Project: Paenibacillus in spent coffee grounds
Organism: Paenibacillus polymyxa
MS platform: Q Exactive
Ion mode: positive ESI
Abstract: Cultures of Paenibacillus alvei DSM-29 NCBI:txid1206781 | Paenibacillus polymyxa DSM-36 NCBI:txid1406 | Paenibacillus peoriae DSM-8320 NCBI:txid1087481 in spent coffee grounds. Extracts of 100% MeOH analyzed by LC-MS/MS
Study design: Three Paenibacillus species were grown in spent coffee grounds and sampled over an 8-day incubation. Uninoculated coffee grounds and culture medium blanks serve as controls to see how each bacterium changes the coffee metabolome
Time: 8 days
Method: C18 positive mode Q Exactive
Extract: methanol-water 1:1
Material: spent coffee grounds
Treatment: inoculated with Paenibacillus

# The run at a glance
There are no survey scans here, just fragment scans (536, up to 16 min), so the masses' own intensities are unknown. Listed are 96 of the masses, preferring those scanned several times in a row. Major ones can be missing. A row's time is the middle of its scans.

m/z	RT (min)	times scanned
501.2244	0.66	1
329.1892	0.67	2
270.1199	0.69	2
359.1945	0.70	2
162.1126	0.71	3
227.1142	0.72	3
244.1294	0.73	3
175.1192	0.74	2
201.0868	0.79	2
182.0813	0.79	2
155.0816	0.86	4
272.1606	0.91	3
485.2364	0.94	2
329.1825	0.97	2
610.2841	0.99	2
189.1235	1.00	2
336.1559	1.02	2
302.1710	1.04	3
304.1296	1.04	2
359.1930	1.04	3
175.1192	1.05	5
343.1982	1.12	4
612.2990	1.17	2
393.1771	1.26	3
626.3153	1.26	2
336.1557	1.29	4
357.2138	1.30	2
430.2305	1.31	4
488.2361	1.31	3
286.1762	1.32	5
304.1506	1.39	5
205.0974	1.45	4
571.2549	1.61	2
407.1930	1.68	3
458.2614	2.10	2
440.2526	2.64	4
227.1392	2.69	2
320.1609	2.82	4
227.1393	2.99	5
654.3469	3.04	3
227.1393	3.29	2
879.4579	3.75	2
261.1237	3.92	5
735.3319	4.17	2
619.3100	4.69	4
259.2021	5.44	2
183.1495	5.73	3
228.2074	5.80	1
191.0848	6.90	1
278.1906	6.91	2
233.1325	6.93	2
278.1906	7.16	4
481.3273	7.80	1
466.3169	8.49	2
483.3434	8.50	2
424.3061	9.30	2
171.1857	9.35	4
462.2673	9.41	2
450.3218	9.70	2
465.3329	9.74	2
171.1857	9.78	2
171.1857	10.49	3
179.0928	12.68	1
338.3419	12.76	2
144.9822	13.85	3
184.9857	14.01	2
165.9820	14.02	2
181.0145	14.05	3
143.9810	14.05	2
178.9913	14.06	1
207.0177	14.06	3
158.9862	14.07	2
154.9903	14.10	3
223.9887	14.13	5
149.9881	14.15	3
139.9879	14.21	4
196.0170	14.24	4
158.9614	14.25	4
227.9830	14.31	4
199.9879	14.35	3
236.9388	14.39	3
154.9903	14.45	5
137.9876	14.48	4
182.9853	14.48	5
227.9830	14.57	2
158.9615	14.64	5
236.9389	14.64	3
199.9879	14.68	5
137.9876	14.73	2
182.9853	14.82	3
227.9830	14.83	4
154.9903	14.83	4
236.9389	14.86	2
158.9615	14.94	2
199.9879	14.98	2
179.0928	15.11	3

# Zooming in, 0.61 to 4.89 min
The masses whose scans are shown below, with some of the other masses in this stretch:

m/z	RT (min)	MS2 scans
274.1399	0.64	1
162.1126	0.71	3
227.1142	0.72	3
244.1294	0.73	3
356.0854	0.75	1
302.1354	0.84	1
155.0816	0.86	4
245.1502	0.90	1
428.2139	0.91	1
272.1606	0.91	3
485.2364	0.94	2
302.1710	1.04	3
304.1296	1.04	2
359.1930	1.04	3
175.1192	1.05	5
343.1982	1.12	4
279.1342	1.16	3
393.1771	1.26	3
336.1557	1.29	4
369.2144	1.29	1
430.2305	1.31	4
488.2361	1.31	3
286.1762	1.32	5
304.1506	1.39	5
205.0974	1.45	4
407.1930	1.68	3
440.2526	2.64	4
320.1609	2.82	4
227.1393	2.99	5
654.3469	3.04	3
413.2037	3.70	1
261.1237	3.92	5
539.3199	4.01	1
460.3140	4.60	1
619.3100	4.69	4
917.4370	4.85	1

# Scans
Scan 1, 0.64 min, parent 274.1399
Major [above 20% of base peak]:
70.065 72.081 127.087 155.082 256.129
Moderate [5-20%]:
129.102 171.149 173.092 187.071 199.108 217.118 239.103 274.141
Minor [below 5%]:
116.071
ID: [M+H]+ of C11H19N3O5; a weak lead is Gly-Pro-Thr, CC(O)C(NC(=O)C1CCCN1C(=O)CN)C(=O)O or something close to it. Class: Polypeptides.
Assigned peaks:
- 274.141 = C11H20N3O5+ (precursor)
- 256.129 = C11H18N3O4+
- 239.103 = C11H15N2O4+
- 217.118 = C9H17N2O4+
- 199.108 = C9H15N2O3+
- 187.071 = C7H11N2O4+
- 173.092 = C7H13N2O3+
- 171.149 = C9H19N2O+
- 155.082 = C7H11N2O2+
- 129.102 = C6H13N2O+
- 127.087 = C6H11N2O+
- 116.071 = C5H10NO2+
- 72.081 = C4H10N+
- 70.065 = C4H8N+
Ranked candidates for C11H19N3O5 [M+H]+:
- Gly-Pro-Thr, CC(O)C(NC(=O)C1CCCN1C(=O)CN)C(=O)O: 0.38
- other: 0.62

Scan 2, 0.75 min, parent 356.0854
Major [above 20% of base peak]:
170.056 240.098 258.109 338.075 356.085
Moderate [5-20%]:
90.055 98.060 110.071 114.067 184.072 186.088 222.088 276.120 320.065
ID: Mass differences fit H2O to 338.075, 2 H2O to 320.065, HPO3 to 276.120, H3PO4 to 258.109. Candidate ion formulas, none certain: C10H19N3O9P+, score 0.62; C11H19ClN3O8+, score 0.10. The first would be C10H18N3O9P as [M+H]+. Assuming C10H19N3O9P+: peaks explained: 338.075 C10H17N3O8P+, 320.065 C10H15N3O7P+, 276.120 C10H18N3O6+, 258.109 C10H16N3O5+, 186.088 C7H12N3O3+, 170.056 C6H8N3O3+, 114.067 C4H8N3O+, 110.071 C5H8N3+, 98.060 C5H8NO+, 90.055 C3H8NO2+.

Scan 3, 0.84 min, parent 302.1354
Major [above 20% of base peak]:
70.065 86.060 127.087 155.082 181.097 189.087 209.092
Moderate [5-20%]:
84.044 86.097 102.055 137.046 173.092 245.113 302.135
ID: Tentative composition C12H20N3O6+. A better scan would help confirm this.
Assigned peaks:
- 302.135 = C12H20N3O6+ (precursor)
- 245.113 = C10H17N2O5+
- 209.092 = C10H13N2O3+
- 189.087 = C7H13N2O4+
- 181.097 = C9H13N2O2+
- 173.092 = C7H13N2O3+
- 155.082 = C7H11N2O2+
- 127.087 = C6H11N2O+
- 102.055 = C4H8NO2+
- 86.097 = C5H12N+
- 86.060 = C4H8NO+
- 84.044 = C4H6NO+
- 70.065 = C4H8N+
Ranked candidates for C12H19N3O6 [M+H]+:
- NC(CCC(=O)NCC(=O)N1CCCC1C(=O)O)C(=O)O (in silico): 0.14
- other: 0.86

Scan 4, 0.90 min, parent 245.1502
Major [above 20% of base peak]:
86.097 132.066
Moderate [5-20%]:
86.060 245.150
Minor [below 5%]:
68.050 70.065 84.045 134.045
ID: [M+H]+ of C11H20N2O4; probably CC(C)CC(N)C(=O)N1CC(O)CC1C(=O)O or a near isomer. Class: Carboxylic acids and derivatives.
Assigned peaks:
- 245.150 = C11H21N2O4+ (precursor)
- 132.066 = C5H10NO3+
- 86.097 = C5H12N+
- 86.060 = C4H8NO+

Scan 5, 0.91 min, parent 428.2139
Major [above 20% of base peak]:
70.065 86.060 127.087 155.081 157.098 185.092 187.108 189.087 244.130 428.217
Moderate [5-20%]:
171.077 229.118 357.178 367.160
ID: Likely formula C18H29N5O7 ([M+H]+, ion C18H30N5O7+).
Assigned peaks:
- 428.217 = C18H30N5O7+ (precursor)
- 367.160 = C16H23N4O6+
- 244.130 = C10H18N3O4+
- 229.118 = C10H17N2O4+
- 189.087 = C7H13N2O4+
- 187.108 = C8H15N2O3+
- 185.092 = C8H13N2O3+
- 171.077 = C7H11N2O3+
- 157.098 = C7H13N2O2+
- 155.081 = C7H11N2O2+
- 127.087 = C6H11N2O+
- 86.060 = C4H8NO+
- 70.065 = C4H8N+

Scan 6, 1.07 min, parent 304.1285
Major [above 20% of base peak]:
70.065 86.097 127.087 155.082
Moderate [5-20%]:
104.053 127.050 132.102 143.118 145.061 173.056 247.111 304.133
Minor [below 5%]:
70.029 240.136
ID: Small ions: 173.056 C6H9N2O4+, 155.082 C7H11N2O2+, 145.061 C5H9N2O3+, 143.118 C7H15N2O+, 132.102 C6H14NO2+, 127.087 C6H11N2O+, 127.050 C5H7N2O2+, 86.097 C5H12N+, 70.065 C4H8N+.

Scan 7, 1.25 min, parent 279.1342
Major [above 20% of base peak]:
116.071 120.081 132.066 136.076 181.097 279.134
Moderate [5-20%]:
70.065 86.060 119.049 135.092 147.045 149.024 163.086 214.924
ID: [M+H]+ of C14H18N2O4; probably tyrosyl-proline, NC(Cc1ccc(O)cc1)C(=O)N1CCCC1C(=O)O or a near isomer. Class: Carboxylic acids and derivatives.
Assigned peaks:
- 279.134 = C14H19N2O4+ (precursor)
- 181.097 = C9H13N2O2+
- 163.086 = C9H11N2O+
- 149.024 = C8H5O3+
- 147.045 = C9H7O2+
- 136.076 = C8H10NO+
- 135.092 = C8H11N2+
- 132.066 = C5H10NO3+
- 120.081 = C8H10N+
- 119.049 = C8H7O+
- 116.071 = C5H10NO2+
- 86.060 = C4H8NO+
- 70.065 = C4H8N+
Ranked candidates for C14H18N2O4 [M+H]+:
- tyrosyl-proline, NC(Cc1ccc(O)cc1)C(=O)N1CCCC1C(=O)O: 0.32
- NC(Cc1ccccc1)C(=O)N1CC(O)CC1C(=O)O: 0.12
- other: 0.56

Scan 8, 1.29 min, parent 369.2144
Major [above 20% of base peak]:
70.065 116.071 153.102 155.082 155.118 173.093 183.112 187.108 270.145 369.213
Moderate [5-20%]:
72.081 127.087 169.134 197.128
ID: Tentative composition C17H29N4O5+.
Assigned peaks:
- 369.213 = C17H29N4O5+ (precursor)
- 270.145 = C12H20N3O4+
- 197.128 = C10H17N2O2+
- 187.108 = C8H15N2O3+
- 183.112 = C9H15N2O2+
- 173.093 = C7H13N2O3+
- 169.134 = C9H17N2O+
- 155.118 = C8H15N2O+
- 155.082 = C7H11N2O2+
- 153.102 = C8H13N2O+
- 127.087 = C6H11N2O+
- 116.071 = C5H10NO2+
- 72.081 = C4H10N+
- 70.065 = C4H8N+
Ranked candidates for C17H28N4O5 [M+H]+:
- Pro-Val-Gly-Pro, CC(C)C(NC(=O)C1CCCN1)C(=O)NCC(=O)N1CCCC1C(=O)O: 0.08
- CC(C)C(N)C(=O)N1CCCC1C(=O)N1CCCC1C(=O)NCC(=O)O (in silico): 0.08
- CC(C)C(N)C(=O)N1CCCC1C(=O)NCC(=O)N1CCCC1C(=O)O (in silico): 0.04
- other: 0.80

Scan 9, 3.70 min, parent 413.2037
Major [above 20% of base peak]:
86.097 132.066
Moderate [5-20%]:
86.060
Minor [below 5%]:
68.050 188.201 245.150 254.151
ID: Likely formula C18H28N4O7 ([M+H]+, ion C18H29N4O7+).
Assigned peaks:
- 132.066 = C5H10NO3+
- 86.097 = C5H12N+
- 86.060 = C4H8NO+

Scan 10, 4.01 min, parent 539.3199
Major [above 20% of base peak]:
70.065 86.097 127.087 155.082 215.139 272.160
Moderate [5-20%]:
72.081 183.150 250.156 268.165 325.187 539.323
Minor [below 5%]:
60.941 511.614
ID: [M+H]+ of C25H42N6O7; a weak lead is CCC(C)C(NC(=O)C1CCCN1C(=O)CN)C(=O)NCC(=O)N1CCCC1C(=O)NC(C(=O)O)C(C)C or something close to it. Class: Polypeptides.
Assigned peaks:
- 539.323 = C25H43N6O7+ (precursor)
- 325.187 = C15H25N4O4+
- 272.160 = C12H22N3O4+
- 268.165 = C13H22N3O3+
- 250.156 = C13H20N3O2+
- 215.139 = C10H19N2O3+
- 183.150 = C10H19N2O+
- 155.082 = C7H11N2O2+
- 127.087 = C6H11N2O+
- 86.097 = C5H12N+
- 72.081 = C4H10N+
- 70.065 = C4H8N+
Ranked candidates for C25H42N6O7 [M+H]+:
- CCC(C)C(NC(=O)C1CCCN1C(=O)CN)C(=O)NCC(=O)N1CCCC1C(=O)NC(C(=O)O)C(C)C: 0.33
- CC(C)CC(NC(=O)C1CCCN1C(=O)CN)C(=O)NCC(=O)N1CCCC1C(=O)NC(C(=O)O)C(C)C (in silico): 0.05
- other: 0.62

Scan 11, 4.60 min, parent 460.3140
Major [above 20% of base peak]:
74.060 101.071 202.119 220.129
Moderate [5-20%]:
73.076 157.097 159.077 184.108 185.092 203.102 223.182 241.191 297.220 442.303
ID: [M+H]+ of C21H41N5O6; a weak lead is CCCCCCCCC(=O)NC(CCN)C(=O)NC(C(=O)NC(CCN)C(=O)O)C(C)O or something close to it. Class: Polypeptides.
Assigned peaks:
- 442.303 = C21H40N5O5+
- 241.191 = C13H25N2O2+
- 223.182 = C13H23N2O+
- 220.129 = C8H18N3O4+
- 203.102 = C8H15N2O4+
- 202.119 = C8H16N3O3+
- 185.092 = C8H13N2O3+
- 184.108 = C8H14N3O2+
- 159.077 = C6H11N2O3+
- 157.097 = C7H13N2O2+
- 101.071 = C4H9N2O+
- 74.060 = C3H8NO+
- 73.076 = C3H9N2+

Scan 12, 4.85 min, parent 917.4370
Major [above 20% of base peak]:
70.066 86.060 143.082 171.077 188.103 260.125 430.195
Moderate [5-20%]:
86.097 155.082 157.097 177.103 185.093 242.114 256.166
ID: Small ions: 171.077 C7H11N2O3+, 157.097 C7H13N2O2+, 155.082 C7H11N2O2+, 143.082 C6H11N2O2+, 86.097 C5H12N+, 86.060 C4H8NO+, 70.066 C4H8N+.

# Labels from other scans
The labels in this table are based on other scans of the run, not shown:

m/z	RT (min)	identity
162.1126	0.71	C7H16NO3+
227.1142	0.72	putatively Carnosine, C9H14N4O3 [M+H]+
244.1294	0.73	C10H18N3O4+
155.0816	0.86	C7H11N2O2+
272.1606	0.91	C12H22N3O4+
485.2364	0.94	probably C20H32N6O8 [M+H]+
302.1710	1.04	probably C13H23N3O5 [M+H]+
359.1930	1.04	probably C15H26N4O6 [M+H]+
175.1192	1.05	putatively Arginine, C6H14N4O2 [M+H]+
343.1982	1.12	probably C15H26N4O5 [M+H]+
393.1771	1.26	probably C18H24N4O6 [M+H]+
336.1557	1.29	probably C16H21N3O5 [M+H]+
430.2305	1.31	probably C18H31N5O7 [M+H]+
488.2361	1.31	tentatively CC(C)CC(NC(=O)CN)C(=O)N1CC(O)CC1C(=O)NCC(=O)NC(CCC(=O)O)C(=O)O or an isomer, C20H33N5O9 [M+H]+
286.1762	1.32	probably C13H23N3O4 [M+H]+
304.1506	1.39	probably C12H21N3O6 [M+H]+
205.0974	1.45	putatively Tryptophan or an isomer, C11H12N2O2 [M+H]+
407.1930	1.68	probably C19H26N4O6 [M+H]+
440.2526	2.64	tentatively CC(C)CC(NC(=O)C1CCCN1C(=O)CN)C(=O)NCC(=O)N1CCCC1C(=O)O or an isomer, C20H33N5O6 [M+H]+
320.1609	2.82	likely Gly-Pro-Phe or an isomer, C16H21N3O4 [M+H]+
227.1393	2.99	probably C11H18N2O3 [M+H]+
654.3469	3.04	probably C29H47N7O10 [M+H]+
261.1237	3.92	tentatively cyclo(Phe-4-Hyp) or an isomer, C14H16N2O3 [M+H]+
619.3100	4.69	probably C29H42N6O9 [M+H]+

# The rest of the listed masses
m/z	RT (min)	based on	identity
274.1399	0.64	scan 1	tentatively Gly-Pro-Thr or an isomer, C11H19N3O5 [M+H]+
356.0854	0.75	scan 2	unassigned
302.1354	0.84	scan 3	tentatively C12H20N3O6+
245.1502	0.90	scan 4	likely CC(C)CC(N)C(=O)N1CC(O)CC1C(=O)O or an isomer, C11H20N2O4 [M+H]+
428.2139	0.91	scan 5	probably C18H29N5O7 [M+H]+
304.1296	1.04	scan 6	unassigned
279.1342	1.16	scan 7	likely tyrosyl-proline or an isomer, C14H18N2O4 [M+H]+
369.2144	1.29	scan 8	tentatively C17H29N4O5+
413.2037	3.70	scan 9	probably C18H28N4O7 [M+H]+
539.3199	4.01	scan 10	tentatively CCC(C)C(NC(=O)C1CCCN1C(=O)CN)C(=O)NCC(=O)N1CCCC1C(=O)NC(C(=O)O)C(C)C or an isomer, C25H42N6O7 [M+H]+
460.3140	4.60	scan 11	tentatively CCCCCCCCC(=O)NC(CCN)C(=O)NC(C(=O)NC(CCN)C(=O)O)C(C)O or an isomer, C21H41N5O6 [M+H]+
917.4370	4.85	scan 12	unassigned